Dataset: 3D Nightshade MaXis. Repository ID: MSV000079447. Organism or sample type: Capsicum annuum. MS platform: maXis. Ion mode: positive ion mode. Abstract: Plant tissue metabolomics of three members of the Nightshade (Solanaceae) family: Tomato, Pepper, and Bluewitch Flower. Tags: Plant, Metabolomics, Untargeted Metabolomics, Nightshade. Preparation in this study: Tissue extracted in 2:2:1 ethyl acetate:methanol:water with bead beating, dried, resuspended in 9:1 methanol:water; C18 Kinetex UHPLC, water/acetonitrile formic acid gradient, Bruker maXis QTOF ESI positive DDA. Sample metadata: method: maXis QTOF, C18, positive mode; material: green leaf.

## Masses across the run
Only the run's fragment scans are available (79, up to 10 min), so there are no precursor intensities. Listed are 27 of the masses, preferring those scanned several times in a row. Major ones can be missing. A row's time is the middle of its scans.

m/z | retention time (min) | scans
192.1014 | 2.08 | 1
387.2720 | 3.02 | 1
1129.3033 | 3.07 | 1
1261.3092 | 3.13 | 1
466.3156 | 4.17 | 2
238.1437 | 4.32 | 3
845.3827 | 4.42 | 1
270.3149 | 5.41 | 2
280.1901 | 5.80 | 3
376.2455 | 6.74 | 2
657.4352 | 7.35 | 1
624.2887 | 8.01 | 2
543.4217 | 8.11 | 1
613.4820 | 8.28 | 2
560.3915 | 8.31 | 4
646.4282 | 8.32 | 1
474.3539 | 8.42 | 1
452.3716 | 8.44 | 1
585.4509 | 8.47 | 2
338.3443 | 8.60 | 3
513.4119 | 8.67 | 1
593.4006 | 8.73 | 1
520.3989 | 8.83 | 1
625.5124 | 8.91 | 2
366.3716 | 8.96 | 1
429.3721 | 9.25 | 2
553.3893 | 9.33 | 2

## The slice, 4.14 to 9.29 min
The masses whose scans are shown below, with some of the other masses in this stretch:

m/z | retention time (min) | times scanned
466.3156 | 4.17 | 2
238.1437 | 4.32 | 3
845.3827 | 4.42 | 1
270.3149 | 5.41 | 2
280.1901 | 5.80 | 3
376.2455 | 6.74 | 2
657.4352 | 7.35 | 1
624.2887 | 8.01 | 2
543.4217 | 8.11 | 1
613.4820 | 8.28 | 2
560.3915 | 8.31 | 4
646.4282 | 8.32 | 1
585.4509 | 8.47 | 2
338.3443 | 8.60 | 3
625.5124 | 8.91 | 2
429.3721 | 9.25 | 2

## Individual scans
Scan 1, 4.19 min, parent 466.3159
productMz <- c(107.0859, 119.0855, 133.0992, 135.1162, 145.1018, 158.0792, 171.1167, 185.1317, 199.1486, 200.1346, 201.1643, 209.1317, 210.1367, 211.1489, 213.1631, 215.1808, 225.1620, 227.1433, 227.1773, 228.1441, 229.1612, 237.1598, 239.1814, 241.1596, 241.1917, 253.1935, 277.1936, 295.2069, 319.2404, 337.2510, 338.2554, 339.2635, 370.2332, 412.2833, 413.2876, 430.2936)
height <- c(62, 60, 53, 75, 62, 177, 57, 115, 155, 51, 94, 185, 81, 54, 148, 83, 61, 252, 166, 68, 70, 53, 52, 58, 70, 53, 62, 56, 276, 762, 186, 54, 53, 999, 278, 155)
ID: Tentative: glycocholic acid (C26H43NO6, [M+H]+), CC(CCC(=O)NCC(=O)O)C1CCC2C3C(O)CC4CC(O)CCC4(C)C3CC(O)C12C, or a close isomer. The isomer glycohyocholic acid (CC(CCC(=O)NCC(=O)O)C1CCC2C3C(O)C(O)C4CC(O)CCC4(C)C3CCC12C) fits about as well.
Peak formulas, by exact mass: 107.0859: C8H11+ | 119.0855: C9H11+ | 135.1162: C10H15+ | 145.1018: C11H13+ | 171.1167: C13H15+ | 185.1317: C14H17+ | 199.1486: C15H19+ | 201.1643: C15H21+ | 209.1317: C16H17+ | 211.1489: C16H19+ | 213.1631: C16H21+ | 215.1808: C16H23+ | 225.1620: C17H21+ | 227.1433: C16H19O+ | 319.2404: C24H31+ | 337.2510: C24H33O+ | 412.2833: C26H38NO3+ (3 H2O lost) | 430.2936: C26H40NO4+ (2 H2O lost)

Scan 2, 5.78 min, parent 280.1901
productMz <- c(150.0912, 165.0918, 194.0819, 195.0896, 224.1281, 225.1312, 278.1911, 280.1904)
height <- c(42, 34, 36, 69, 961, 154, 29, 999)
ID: Ion C16H26NO3+, likely [M+H]+ of C16H25NO3; structure open. Estimated probability 0.97.
Peak formulas, by exact mass: 150.0912: C9H12NO+ | 224.1281: C12H18NO3+ (C4H8 lost) | 280.1904: C16H26NO3+ precursor

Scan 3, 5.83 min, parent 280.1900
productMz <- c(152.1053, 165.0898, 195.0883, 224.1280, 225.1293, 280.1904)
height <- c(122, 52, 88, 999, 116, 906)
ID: Ion C16H26NO3+, likely [M+H]+ of C16H25NO3; structure open. Estimated probability 0.97.
Peak formulas, by exact mass: 165.0898: C10H13O2+ | 224.1280: C12H18NO3+ (C4H8 lost) | 280.1904: C16H26NO3+ precursor

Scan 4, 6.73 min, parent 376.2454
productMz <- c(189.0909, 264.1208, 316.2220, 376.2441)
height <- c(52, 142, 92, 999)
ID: Composition C20H35NNaO4+; not identified further. Estimated probability 0.95.
Possible structures for C20H35NO4 [M+Na]+ (probability): 0.11 C=CCC(CC=C)(CCN(C)C(=O)OC(C)(C)C)C(=O)OC(C)(C)C | 0.89 none of these
Peak formulas, by exact mass: 189.0909: C12H13O2+ | 264.1208: C12H19NNaO4+ | 316.2220: C18H31NNaO2+ (C2H4O2 lost) | 376.2441: C20H35NNaO4+ precursor

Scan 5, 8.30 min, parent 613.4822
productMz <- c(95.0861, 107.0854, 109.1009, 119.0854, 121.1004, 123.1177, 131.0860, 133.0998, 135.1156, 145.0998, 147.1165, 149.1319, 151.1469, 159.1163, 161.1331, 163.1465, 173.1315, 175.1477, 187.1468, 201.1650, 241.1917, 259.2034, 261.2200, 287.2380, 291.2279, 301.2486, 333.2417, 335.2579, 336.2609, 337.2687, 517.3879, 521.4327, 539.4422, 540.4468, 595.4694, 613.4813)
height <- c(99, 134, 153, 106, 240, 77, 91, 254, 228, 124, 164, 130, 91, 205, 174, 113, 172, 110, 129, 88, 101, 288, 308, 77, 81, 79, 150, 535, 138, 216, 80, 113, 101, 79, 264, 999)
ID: Ion C39H65O5+, likely [M+H]+ of C39H64O5; structure open. Estimated probability 0.93.
Peak formulas, by exact mass: 95.0861: C7H11+ | 107.0854: C8H11+ | 109.1009: C8H13+ | 119.0854: C9H11+ | 121.1004: C9H13+ | 123.1177: C9H15+ | 131.0860: C10H11+ | 133.0998: C10H13+ | 135.1156: C10H15+ | 145.0998: C11H13+ | 147.1165: C11H15+ | 149.1319: C11H17+ | 151.1469: C11H19+ | 159.1163: C12H15+ | 161.1331: C12H17+ | 173.1315: C13H17+ | 175.1477: C13H19+ | 187.1468: C14H19+ | 201.1650: C15H21+ | 259.2034: C18H27O+ | 261.2200: C18H29O+ | 287.2380: C20H31O+ | 333.2417: C21H33O3+ | 335.2579: C21H35O3+ | 517.3879: C32H53O5+ (C7H12 lost) | 521.4327: C36H57O2+ (C3H8O3 lost) | 539.4422: C36H59O3+ (C3H6O2 lost) | 595.4694: C39H63O4+ (H2O lost) | 613.4813: C39H65O5+ precursor

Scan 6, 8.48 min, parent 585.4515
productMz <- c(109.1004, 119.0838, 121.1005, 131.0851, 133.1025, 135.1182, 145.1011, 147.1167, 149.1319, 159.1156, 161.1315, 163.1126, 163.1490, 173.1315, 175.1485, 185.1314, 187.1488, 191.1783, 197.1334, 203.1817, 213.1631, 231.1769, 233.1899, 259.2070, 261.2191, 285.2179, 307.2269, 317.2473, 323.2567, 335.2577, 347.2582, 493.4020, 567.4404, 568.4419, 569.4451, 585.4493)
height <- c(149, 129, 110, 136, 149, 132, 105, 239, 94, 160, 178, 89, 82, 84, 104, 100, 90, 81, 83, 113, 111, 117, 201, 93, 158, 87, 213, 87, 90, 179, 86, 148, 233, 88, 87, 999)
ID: Best ion formula, uncertain: C37H61O5+.
Peak formulas, by exact mass: 109.1004: C8H13+ | 121.1005: C9H13+ | 131.0851: C10H11+ | 145.1011: C11H13+ | 147.1167: C11H15+ | 149.1319: C11H17+ | 159.1156: C12H15+ | 161.1315: C12H17+ | 163.1126: C11H15O+ | 163.1490: C12H19+ | 173.1315: C13H17+ | 175.1485: C13H19+ | 185.1314: C14H17+ | 187.1488: C14H19+ | 191.1783: C14H23+ | 197.1334: C15H17+ | 213.1631: C16H21+ | 233.1899: C16H25O+ | 259.2070: C18H27O+ | 261.2191: C18H29O+ | 307.2269: C19H31O3+ | 317.2473: C21H33O2+ | 323.2567: C20H35O3+ | 335.2577: C21H35O3+ | 347.2582: C22H35O3+ | 493.4020: C34H53O2+ (C3H8O3 lost) | 567.4404: C37H59O4+ (H2O lost) | 585.4493: C37H61O5+ precursor

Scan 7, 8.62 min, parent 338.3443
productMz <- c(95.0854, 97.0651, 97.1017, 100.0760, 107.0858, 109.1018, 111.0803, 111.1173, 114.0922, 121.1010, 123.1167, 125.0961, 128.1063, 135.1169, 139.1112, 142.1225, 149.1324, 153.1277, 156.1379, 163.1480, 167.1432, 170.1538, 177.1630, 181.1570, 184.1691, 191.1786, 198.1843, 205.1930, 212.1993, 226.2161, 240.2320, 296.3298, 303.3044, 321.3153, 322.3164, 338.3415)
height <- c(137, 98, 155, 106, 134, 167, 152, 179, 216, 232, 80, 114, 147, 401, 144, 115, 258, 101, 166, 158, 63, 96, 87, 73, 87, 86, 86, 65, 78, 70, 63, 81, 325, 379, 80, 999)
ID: [M+H]+ of FA 22:1 amide, C22H43NO. Estimated probability 0.98.
Peak formulas, by exact mass: 95.0854: C7H11+ | 97.0651: C6H9O+ | 97.1017: C7H13+ | 100.0760: C5H10NO+ | 107.0858: C8H11+ | 109.1018: C8H13+ | 111.0803: C7H11O+ | 111.1173: C8H15+ | 114.0922: C6H12NO+ | 121.1010: C9H13+ | 123.1167: C9H15+ | 125.0961: C8H13O+ | 128.1063: C7H14NO+ | 135.1169: C10H15+ | 139.1112: C9H15O+ | 142.1225: C8H16NO+ | 149.1324: C11H17+ | 153.1277: C10H17O+ | 156.1379: C9H18NO+ | 163.1480: C12H19+ | 167.1432: C11H19O+ | 170.1538: C10H20NO+ | 177.1630: C13H21+ | 184.1691: C11H22NO+ | 198.1843: C12H24NO+ | 212.1993: C13H26NO+ | 226.2161: C14H28NO+ | 240.2320: C15H30NO+ (C7H14 lost) | 296.3298: C20H42N+ (C2H2O lost) | 303.3044: C22H39+ (H2O + NH3 lost) | 321.3153: C22H41O+ (NH3 lost) | 338.3415: C22H44NO+ precursor

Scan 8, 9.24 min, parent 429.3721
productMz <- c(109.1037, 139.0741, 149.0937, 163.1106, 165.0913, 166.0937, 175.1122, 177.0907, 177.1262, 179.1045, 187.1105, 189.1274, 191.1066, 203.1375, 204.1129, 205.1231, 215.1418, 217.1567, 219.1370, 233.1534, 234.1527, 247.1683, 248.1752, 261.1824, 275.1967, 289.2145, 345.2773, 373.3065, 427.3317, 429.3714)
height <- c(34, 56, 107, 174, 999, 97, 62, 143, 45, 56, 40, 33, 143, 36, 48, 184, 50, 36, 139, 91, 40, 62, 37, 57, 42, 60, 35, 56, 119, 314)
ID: Composition C29H49O2+; not identified further. Estimated probability 0.99. Likely class: Prenol lipids.
Possible structures (probability): 0.12 Cc1c(C)c2c(c(C)c1O)C=CC(C)(CCCC(C)CCCC(C)CCCC(C)C)O2 as [M+H]+ | 0.09 Tocopherylquinone, CC1=C(C)C(=O)C(CCC(C)(O)CCCC(C)CCCC(C)CCCC(C)C)=C(C)C1=O as [M+H-H2O]+ | 0.04 Cc1c(C)c2c(c(C)c1O)CCC(C)(CCCC(C)CCCC(C)CCCC(C)(C)O)O2 as [M+H-H2O]+ | 0.03 13-hydroxy-alpha-tocopherol, Cc1c(C)c2c(c(C)c1O)CCC(C)(CCCC(C)CCCC(C)CCCC(C)CO)O2 as [M+H-H2O]+ | 0.72 none of these
Peak formulas, by exact mass: 139.0741: C8H11O2+ | 163.1106: C11H15O+ | 165.0913: C10H13O2+ | 175.1122: C12H15O+ | 177.0907: C11H13O2+ | 177.1262: C12H17O+ | 191.1066: C12H15O2+ | 205.1231: C13H17O2+ | 215.1418: C15H19O+ | 219.1370: C14H19O2+ | 233.1534: C15H21O2+ | 247.1683: C16H23O2+ | 289.2145: C19H29O2+ | 429.3714: C29H49O2+ precursor

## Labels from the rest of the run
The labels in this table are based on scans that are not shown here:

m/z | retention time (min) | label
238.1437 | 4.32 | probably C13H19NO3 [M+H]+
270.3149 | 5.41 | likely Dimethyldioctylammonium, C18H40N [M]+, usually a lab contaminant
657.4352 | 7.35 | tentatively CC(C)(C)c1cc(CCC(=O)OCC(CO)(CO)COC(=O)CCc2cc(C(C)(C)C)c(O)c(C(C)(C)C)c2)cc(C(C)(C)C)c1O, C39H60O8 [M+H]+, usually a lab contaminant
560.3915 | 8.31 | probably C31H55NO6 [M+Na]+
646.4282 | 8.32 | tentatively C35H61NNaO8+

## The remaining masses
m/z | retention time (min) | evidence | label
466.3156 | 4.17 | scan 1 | tentatively glycocholic acid or an isomer, C26H43NO6 [M+H]+
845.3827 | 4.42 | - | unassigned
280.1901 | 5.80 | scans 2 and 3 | probably C16H25NO3 [M+H]+
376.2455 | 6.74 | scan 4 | C20H35NNaO4+
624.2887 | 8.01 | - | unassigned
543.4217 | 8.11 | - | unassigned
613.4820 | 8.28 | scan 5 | probably C39H64O5 [M+H]+
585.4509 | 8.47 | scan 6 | tentatively C37H61O5+
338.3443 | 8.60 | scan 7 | FA 22:1 amide, C22H43NO [M+H]+, usually a lab contaminant
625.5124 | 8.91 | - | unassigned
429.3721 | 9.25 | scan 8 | C29H49O2+